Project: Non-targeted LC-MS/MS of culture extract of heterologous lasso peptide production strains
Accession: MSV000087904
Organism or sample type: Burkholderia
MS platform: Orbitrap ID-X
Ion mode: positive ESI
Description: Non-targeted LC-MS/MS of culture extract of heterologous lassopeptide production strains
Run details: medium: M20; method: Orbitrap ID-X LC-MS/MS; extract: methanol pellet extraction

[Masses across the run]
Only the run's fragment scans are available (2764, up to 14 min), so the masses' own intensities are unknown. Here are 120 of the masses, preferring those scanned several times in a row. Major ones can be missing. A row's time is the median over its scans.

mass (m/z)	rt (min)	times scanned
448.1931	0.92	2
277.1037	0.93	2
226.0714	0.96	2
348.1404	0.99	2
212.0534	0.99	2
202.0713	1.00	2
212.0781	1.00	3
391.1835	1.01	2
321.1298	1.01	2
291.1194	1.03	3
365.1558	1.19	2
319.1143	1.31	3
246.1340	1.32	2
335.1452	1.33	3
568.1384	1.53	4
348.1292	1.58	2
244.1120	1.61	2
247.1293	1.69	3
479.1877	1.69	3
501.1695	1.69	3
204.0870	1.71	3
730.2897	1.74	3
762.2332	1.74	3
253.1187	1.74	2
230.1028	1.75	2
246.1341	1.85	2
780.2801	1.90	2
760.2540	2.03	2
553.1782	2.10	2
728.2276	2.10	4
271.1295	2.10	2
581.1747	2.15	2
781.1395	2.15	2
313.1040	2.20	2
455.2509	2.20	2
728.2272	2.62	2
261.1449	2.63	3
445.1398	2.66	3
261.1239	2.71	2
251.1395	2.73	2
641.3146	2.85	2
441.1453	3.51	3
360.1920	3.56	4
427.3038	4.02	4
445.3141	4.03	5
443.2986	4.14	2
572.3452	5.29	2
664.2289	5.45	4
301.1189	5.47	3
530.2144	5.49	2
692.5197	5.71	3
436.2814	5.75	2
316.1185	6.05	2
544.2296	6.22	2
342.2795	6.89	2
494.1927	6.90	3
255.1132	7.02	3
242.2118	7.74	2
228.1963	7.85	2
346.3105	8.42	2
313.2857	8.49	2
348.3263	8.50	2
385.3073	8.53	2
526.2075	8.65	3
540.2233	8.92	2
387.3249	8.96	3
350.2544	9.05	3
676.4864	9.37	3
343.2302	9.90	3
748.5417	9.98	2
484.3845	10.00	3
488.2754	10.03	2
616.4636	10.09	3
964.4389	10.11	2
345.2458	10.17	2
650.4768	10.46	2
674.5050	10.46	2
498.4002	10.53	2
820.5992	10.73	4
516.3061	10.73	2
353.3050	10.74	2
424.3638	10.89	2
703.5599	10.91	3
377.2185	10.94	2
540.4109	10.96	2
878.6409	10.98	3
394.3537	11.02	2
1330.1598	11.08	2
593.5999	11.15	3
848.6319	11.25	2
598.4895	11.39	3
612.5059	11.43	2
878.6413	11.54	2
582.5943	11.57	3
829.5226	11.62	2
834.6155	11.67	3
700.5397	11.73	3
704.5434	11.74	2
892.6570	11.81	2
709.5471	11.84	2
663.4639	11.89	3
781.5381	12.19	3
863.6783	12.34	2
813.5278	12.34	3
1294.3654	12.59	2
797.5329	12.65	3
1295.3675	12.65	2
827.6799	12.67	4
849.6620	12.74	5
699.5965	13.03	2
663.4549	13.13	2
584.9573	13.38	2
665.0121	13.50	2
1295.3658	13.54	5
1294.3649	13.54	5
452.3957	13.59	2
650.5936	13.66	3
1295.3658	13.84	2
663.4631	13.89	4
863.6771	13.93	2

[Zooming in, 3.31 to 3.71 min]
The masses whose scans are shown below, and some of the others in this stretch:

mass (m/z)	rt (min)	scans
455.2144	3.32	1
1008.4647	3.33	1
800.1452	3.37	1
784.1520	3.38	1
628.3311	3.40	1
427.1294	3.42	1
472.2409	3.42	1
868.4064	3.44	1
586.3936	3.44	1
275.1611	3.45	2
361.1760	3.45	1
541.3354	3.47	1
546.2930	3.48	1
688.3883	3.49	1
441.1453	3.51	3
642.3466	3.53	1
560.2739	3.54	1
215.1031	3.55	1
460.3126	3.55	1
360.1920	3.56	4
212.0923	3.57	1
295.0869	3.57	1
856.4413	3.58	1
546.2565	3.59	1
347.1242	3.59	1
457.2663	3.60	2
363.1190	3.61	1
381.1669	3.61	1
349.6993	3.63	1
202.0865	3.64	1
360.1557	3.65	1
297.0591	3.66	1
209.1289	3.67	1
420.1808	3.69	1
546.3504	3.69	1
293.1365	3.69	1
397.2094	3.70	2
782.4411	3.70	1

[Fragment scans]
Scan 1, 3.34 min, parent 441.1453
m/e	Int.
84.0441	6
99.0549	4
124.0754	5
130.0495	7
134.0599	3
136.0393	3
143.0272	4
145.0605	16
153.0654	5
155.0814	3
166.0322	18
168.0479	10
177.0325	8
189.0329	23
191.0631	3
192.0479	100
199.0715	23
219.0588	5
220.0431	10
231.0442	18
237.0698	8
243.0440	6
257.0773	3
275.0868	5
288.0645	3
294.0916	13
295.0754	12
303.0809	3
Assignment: By mass alone: 145.0605 C5H9N2O3+, 130.0495 C5H8NO3+, 84.0441 C4H6NO+. Ranked ion formulas (unconfirmed): C18H25N4O7S+ 0.18. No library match.

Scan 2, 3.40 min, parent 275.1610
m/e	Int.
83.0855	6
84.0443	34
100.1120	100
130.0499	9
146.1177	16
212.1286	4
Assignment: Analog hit: gamma-Glutamylleucine | CC(C)CC(N=C(O)CCC(N)C(=O)O)C(=O)O | [M+H]+ | delta +14.0157 | +CH2. Ion C12H23N2O5+, neutral C12H22N2O5. Reads as one more CH2 (methylated form or homolog). The link is tentative.
Annotated peaks: 84.0443 = C4H6NO+; 100.1120 = C6H14N+; 130.0499 = C5H8NO3+; 146.1177 = C7H16NO2+; 212.1286 = C11H18NO3+ (loss of CH5NO2)

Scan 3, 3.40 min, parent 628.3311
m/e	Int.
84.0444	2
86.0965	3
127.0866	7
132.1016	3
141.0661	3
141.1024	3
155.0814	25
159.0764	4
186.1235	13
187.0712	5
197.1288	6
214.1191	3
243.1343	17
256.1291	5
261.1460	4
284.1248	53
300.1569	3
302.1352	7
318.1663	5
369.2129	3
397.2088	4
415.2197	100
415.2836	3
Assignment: Ion C27H46N7O10+, likely [M+H]+ of C27H45N7O10; structure open.
Annotated peaks: 127.0866 = C6H11N2O+; 155.0814 = C7H11N2O2+; 159.0764 = C6H11N2O3+; 186.1235 = C8H16N3O2+; 187.0712 = C7H11N2O4+; 197.1288 = C10H17N2O2+; 256.1291 = C11H18N3O4+; 397.2088 = C18H29N4O6+; 415.2197 = C18H31N4O7+
Possible structures for C27H45N7O10 [M+H]+ (probability): CCC(C)C(NC(=O)C(CCC(=O)O)NC(=O)CNC(=O)C1CCCN1C(=O)C(NC(=O)C(N)CC(N)=O)C(C)C)C(=O)O (in silico): 8%; CC(C)CC(NC(=O)C(CCC(=O)O)NC(=O)CNC(=O)C1CCCN1C(=O)C(NC(=O)C(N)CC(N)=O)C(C)C)C(=O)O (in silico): 3%; something else: 89%

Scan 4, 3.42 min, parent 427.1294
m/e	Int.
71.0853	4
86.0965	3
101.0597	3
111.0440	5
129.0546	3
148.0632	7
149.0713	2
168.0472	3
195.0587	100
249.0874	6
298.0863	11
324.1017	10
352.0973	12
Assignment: Losses from the precursor: C2H5NO2 to 352.0973, C5H7NO3 to 298.0863. Ranked ion formulas (unconfirmed): C17H23N4O7S+ 0.35. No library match.

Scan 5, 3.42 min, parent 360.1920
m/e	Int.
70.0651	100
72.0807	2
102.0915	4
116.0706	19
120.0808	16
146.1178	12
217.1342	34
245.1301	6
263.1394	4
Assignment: [M+H]+ of C19H25N3O4; probably Pro-Phe-Pro, O=C(NC(Cc1ccccc1)C(=O)N1CCCC1C(=O)O)C1CCCN1 or a near isomer. Class: Polypeptides.
Annotated peaks: 70.0651 = C4H8N+; 116.0706 = C5H10NO2+; 120.0808 = C8H10N+; 146.1178 = C7H16NO2+; 217.1342 = C13H17N2O+

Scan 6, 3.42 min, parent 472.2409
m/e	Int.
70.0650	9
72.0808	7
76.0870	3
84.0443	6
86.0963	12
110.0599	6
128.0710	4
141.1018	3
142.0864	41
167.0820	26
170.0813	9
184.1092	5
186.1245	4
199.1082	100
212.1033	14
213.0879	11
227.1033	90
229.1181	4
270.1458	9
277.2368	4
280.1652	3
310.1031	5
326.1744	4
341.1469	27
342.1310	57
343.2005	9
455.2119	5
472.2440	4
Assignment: Ion formula probably C20H34N5O8+.
Annotated peaks: 70.0650 = C4H8N+; 72.0808 = C4H10N+; 84.0443 = C4H6NO+; 86.0963 = C5H12N+; 110.0599 = C6H8NO+; 142.0864 = C7H12NO2+; 167.0820 = C8H11N2O2+; 170.0813 = C8H12NO3+; 199.1082 = C9H15N2O3+; 212.1033 = C9H14N3O3+; 213.0879 = C9H13N2O4+; 227.1033 = C10H15N2O4+; 310.1031 = C13H16N3O6+; 455.2119 = C20H31N4O8+ (loss of NH3); 472.2440 = C20H34N5O8+ precursor

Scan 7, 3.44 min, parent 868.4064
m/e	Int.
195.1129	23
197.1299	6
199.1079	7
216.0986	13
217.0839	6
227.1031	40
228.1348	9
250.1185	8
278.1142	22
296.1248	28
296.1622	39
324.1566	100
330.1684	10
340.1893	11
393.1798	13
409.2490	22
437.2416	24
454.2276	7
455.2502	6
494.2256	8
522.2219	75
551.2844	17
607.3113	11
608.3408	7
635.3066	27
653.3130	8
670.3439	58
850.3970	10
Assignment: Ion formula probably C37H58N9O15+. A better scan would help confirm this.
Annotated peaks: 195.1129 = C10H15N2O2+; 199.1079 = C9H15N2O3+; 217.0839 = C9H9N6O+; 228.1348 = C10H18N3O3+; 250.1185 = C12H16N3O3+; 296.1622 = C15H18N7+; 409.2490 = C25H33N2O3+; 850.3970 = C37H56N9O14+ (loss of H2O)

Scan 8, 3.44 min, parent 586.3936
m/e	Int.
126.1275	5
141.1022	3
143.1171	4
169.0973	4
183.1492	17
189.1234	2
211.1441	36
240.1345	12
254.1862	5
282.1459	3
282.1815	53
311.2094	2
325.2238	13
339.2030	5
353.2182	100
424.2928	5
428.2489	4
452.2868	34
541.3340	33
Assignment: Ion formula probably C27H52N7O7+.
Annotated peaks: 126.1275 = C8H16N+; 143.1171 = C7H15N2O+; 183.1492 = C10H19N2O+; 211.1441 = C11H19N2O2+; 240.1345 = C11H18N3O3+; 254.1862 = C13H24N3O2+; 282.1815 = C14H24N3O3+; 325.2238 = C16H29N4O3+; 339.2030 = C16H27N4O4+; 353.2182 = C17H29N4O4+; 424.2928 = C21H38N5O4+; 452.2868 = C22H38N5O5+; 541.3340 = C25H45N6O7+ (loss of C2H7N)

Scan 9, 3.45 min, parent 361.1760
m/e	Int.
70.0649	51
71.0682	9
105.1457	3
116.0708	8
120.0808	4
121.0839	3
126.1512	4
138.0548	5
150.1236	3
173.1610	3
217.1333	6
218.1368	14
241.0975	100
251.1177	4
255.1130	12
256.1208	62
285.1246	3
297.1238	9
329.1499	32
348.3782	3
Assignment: Losses from the precursor: CH4O to 329.1499. By mass alone: 138.0548 C7H8NO2+, 116.0708 C5H10NO2+, 70.0649 C4H8N+. Commonly read as 70.0649 (proline immonium), though other structures fit. Ranked ion formulas (unconfirmed): C19H25N2O5+ 0.50. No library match.

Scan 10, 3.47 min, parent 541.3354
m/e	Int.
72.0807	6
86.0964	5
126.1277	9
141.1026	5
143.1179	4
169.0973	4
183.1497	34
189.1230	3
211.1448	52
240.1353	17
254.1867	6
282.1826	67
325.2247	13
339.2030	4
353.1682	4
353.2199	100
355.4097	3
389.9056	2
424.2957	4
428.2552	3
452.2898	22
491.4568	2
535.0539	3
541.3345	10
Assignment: Ion C25H45N6O7+, likely [M+H]+ of C25H44N6O7; structure open. A better scan would help confirm this.
Annotated peaks: 72.0807 = C4H10N+; 86.0964 = C5H12N+; 126.1277 = C8H16N+; 141.1026 = C7H13N2O+; 143.1179 = C7H15N2O+; 169.0973 = C8H13N2O2+; 183.1497 = C10H19N2O+; 211.1448 = C11H19N2O2+; 240.1353 = C13H20O4+•; 254.1867 = C13H24N3O2+; 339.2030 = C16H27N4O4+; 541.3345 = C25H45N6O7+ precursor

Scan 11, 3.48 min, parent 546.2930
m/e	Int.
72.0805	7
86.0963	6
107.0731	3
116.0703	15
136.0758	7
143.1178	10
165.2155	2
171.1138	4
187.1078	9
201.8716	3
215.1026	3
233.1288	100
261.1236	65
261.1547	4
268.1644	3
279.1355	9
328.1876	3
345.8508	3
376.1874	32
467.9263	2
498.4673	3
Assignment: Ion C27H40N5O7+, likely [M+H]+ of C27H39N5O7; structure open. Class: Polypeptides.
Annotated peaks: 72.0805 = C4H10N+; 86.0963 = C5H12N+; 116.0703 = C5H10NO2+; 136.0758 = C8H10NO+; 143.1178 = C7H15N2O+; 187.1078 = C8H15N2O3+; 233.1288 = C13H17N2O2+; 261.1236 = C14H17N2O3+; 376.1874 = C19H26N3O5+
Possible structures for C27H39N5O7 [M+H]+ (probability): CC(N)C(=O)NC(C(=O)N1CCCC1C(=O)NC(Cc1ccc(O)cc1)C(=O)N1CCCC1C(=O)O)C(C)C: 9%; CCC(C)C(NC(=O)CN)C(=O)N1CCCC1C(=O)NC(Cc1ccc(O)cc1)C(=O)N1CCCC1C(=O)O (in silico): 3%; something else: 88%

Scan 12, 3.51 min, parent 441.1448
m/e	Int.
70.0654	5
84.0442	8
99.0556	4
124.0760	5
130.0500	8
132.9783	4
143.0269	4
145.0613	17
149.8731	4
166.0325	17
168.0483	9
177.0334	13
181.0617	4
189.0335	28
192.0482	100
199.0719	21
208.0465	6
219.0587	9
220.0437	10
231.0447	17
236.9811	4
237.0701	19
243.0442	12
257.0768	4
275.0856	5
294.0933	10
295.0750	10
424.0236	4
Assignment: By mass alone: 130.0500 C5H8NO3+, 84.0442 C4H6NO+, 70.0654 C4H8N+. Ranked ion formulas (unconfirmed): C18H25N4O7S+ 0.27. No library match.

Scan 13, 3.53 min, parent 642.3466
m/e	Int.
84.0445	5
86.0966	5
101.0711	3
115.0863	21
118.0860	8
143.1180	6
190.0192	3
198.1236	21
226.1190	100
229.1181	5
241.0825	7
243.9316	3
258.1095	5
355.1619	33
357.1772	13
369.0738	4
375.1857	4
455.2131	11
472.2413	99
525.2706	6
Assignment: Ion C28H48N7O10+, likely [M+H]+ of C28H47N7O10; structure open. Class: Polypeptides.
Annotated peaks: 84.0445 = C4H6NO+; 86.0966 = C5H12N+; 115.0863 = C5H11N2O+; 118.0860 = C5H12NO2+; 143.1180 = C7H15N2O+; 198.1236 = C9H16N3O2+; 226.1190 = C10H16N3O3+; 229.1181 = C10H17N2O4+; 355.1619 = C15H23N4O6+; 357.1772 = C15H25N4O6+; 455.2131 = C20H31N4O8+
Possible structures for C28H47N7O10 [M+H]+ (probability): CCC(C)C(NC(=O)CN)C(=O)N1CCCC1C(=O)NC(CCC(N)=O)C(=O)NC(CCC(=O)O)C(=O)NC(C(=O)O)C(C)C (in silico): 10%; something else: 90%

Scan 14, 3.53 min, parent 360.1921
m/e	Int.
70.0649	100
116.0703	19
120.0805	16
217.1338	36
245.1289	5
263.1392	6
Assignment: [M+H]+ of C19H25N3O4; probably Pro-Phe-Pro, O=C(NC(Cc1ccccc1)C(=O)N1CCCC1C(=O)O)C1CCCN1 or a near isomer. Class: Polypeptides.
Annotated peaks: 70.0649 = C4H8N+; 116.0703 = C5H10NO2+; 120.0805 = C8H10N+; 217.1338 = C13H17N2O+; 245.1289 = C14H17N2O2+; 263.1392 = C14H19N2O3+ (loss of C5H7NO)

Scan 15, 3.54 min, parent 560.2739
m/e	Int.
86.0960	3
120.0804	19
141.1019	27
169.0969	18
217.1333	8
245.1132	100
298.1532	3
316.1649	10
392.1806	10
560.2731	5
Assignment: [M+H]+ of C27H37N5O8; probably CC(N)C(=O)N1CCCC1C(=O)NC(Cc1ccccc1)C(=O)N1CCCC1C(=O)NC(CCC(=O)O)C(=O)O or a near isomer. Class: Polypeptides.
Annotated peaks: 120.0804 = C8H10N+; 141.1019 = C7H13N2O+; 169.0969 = C8H13N2O2+; 217.1333 = C13H17N2O+; 245.1132 = C10H17N2O5+; 316.1649 = C17H22N3O3+; 392.1806 = C19H26N3O6+; 560.2731 = C27H38N5O8+ precursor

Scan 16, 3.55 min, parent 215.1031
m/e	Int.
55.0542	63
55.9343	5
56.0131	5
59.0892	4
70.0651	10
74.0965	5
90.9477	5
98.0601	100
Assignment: Ion C9H15N2O4+, likely [M+H]+ of C9H14N2O4; structure open. Class: Carboxylic acids and derivatives.
Annotated peaks: 55.0542 = C4H7+; 56.0131 = C2H2NO+; 70.0651 = C4H8N+; 74.0965 = C4H12N+; 98.0601 = C5H8NO+

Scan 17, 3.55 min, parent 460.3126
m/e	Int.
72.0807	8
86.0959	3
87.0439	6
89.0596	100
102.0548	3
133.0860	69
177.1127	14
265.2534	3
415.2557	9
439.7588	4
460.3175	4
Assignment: Ion C20H46NO10+, likely [M+NH4]+ of C20H42O10; structure open. Class: Organooxygen compounds.
Annotated peaks: 87.0439 = C4H7O2+; 89.0596 = C4H9O2+; 133.0860 = C6H13O3+; 177.1127 = C8H17O4+
Possible structures for C20H42O10 [M+NH4]+ (probability): PEG-10EO, CCOCCOCCOCCOCCOCCOCCOCCOCCOCCO: 39%; something else: 61%

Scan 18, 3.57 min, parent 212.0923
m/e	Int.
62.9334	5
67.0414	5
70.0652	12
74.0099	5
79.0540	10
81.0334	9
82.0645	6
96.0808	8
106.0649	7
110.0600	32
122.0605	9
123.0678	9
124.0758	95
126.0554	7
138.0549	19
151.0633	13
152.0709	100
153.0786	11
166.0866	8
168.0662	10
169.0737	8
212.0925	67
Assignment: Ion formula C10H14NO4+; adduct and structure open.
Annotated peaks: 70.0652 = C4H8N+; 79.0540 = C6H7+; 81.0334 = C5H5O+; 82.0645 = C5H8N+; 96.0808 = C6H10N+; 106.0649 = C7H8N+; 110.0600 = C6H8NO+; 122.0605 = C7H8NO+ (loss of C3H6O3); 124.0758 = C7H10NO+ (loss of C3H4O3); 126.0554 = C6H8NO2+ (loss of C4H6O2); 138.0549 = C7H8NO2+ (loss of C3H6O2); 151.0633 = C8H9NO2+•; 152.0709 = C8H10NO2+ (loss of C2H4O2); 153.0786 = C8H11NO2+•; 166.0866 = C9H12NO2+ (loss of CH2O2); 168.0662 = C8H10NO3+ (loss of C2H4O); 212.0925 = C10H14NO4+ precursor

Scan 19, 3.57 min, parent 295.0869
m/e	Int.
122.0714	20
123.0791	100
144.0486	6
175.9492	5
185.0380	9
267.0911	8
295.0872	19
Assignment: By mass alone: 122.0714 C6H8N3+. Ranked ion formulas (unconfirmed): C12H15N4O3S+ 0.44. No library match.

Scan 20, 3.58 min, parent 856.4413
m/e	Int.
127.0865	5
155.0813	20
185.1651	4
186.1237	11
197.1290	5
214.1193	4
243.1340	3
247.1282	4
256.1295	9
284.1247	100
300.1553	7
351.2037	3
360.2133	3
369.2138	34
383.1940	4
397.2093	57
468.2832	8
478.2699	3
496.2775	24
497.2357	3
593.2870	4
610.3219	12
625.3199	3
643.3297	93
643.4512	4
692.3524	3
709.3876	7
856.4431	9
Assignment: Ion C37H62N9O14+, likely [M+H]+ of C37H61N9O14; structure open. Class: Carboxylic acids and derivatives.
Annotated peaks: 127.0865 = C6H11N2O+; 155.0813 = C7H11N2O2+; 185.1651 = C10H21N2O+; 186.1237 = C8H16N3O2+; 197.1290 = C10H17N2O2+; 856.4431 = C37H62N9O14+ precursor
Possible structures for C37H61N9O14 [M+H]+ (probability): CCC(C)C(NC(=O)C(CCC(=O)O)NC(=O)CNC(=O)C1CCCN1C(=O)C(NC(=O)C(N)CC(N)=O)C(C)C)C(=O)NC(C(=O)NC(CCC(=O)O)C(=O)O)C(C)C (in silico): 7%; CC(C)CC(NC(=O)C(CCC(=O)O)NC(=O)CNC(=O)C1CCCN1C(=O)C(NC(=O)C(N)CC(N)=O)C(C)C)C(=O)NC(C(=O)NC(CCC(=O)O)C(=O)O)C(C)C (in silico): 4%; something else: 89%

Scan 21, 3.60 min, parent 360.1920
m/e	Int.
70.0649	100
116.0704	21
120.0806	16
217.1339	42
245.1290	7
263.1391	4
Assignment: [M+H]+ of C19H25N3O4; probably Pro-Phe-Pro, O=C(NC(Cc1ccccc1)C(=O)N1CCCC1C(=O)O)C1CCCN1 or a near isomer. Class: Polypeptides.
Annotated peaks: 70.0649 = C4H8N+; 116.0704 = C5H10NO2+; 120.0806 = C8H10N+; 217.1339 = C13H17N2O+; 245.1290 = C14H17N2O2+

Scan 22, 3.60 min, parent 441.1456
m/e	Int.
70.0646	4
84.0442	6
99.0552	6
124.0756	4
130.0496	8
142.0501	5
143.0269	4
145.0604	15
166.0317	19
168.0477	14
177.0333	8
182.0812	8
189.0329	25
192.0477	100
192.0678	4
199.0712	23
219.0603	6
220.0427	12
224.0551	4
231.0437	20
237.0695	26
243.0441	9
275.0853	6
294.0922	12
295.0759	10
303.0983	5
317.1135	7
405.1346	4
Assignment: By mass alone: 145.0604 C5H9N2O3+, 142.0501 C6H8NO3+, 130.0496 C5H8NO3+, 99.0552 C4H7N2O+, 84.0442 C4H6NO+. Ranked ion formulas (unconfirmed): C18H25N4O7S+ 0.08. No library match.

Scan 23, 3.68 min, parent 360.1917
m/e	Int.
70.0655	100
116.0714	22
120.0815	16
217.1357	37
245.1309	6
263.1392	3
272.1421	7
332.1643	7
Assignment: Tentatively Pro-Pro-Phe, O=C(O)C(Cc1ccccc1)NC(=O)C1CCCN1C(=O)C1CCCN1 or a related isomer (C19H25N3O4, [M+H]+). Class: Polypeptides. A better scan would help confirm this.
Annotated peaks: 70.0655 = C4H8N+; 116.0714 = C5H10NO2+; 120.0815 = C8H10N+

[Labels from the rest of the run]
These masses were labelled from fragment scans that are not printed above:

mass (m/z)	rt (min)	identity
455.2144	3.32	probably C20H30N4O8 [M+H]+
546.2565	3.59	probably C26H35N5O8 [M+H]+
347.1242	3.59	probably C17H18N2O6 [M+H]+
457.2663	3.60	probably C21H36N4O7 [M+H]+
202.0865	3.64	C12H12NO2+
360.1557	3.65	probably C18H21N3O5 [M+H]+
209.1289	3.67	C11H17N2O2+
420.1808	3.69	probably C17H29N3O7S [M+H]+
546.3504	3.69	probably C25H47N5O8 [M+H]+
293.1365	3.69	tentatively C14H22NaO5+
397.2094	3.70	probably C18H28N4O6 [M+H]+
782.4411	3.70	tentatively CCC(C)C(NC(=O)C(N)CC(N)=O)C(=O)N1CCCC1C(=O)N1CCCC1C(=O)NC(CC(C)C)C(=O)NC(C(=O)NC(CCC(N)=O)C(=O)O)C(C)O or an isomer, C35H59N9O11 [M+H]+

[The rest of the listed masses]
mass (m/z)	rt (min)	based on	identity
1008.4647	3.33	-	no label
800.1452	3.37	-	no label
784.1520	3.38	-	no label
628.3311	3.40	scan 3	probably C27H45N7O10 [M+H]+
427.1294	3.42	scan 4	no label
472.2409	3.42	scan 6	tentatively C20H34N5O8+
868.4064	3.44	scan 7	tentatively C37H58N9O15+
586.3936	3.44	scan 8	tentatively C27H52N7O7+
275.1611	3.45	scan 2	probably C12H22N2O5 [M+H]+
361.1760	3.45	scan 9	no label
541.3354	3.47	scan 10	probably C25H44N6O7 [M+H]+
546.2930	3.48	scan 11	probably C27H39N5O7 [M+H]+
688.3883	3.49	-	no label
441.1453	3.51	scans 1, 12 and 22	no label
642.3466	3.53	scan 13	probably C28H47N7O10 [M+H]+
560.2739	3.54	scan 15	likely CC(N)C(=O)N1CCCC1C(=O)NC(Cc1ccccc1)C(=O)N1CCCC1C(=O)NC(CCC(=O)O)C(=O)O or an isomer, C27H37N5O8 [M+H]+
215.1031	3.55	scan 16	probably C9H14N2O4 [M+H]+
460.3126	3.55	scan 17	probably C20H42O10 [M+NH4]+, in a PEG-type series, so probably a contaminant
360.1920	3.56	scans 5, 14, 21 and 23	likely Pro-Phe-Pro or an isomer, C19H25N3O4 [M+H]+
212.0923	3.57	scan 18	C10H14NO4+
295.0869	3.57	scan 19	no label
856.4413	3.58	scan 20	probably C37H61N9O14 [M+H]+
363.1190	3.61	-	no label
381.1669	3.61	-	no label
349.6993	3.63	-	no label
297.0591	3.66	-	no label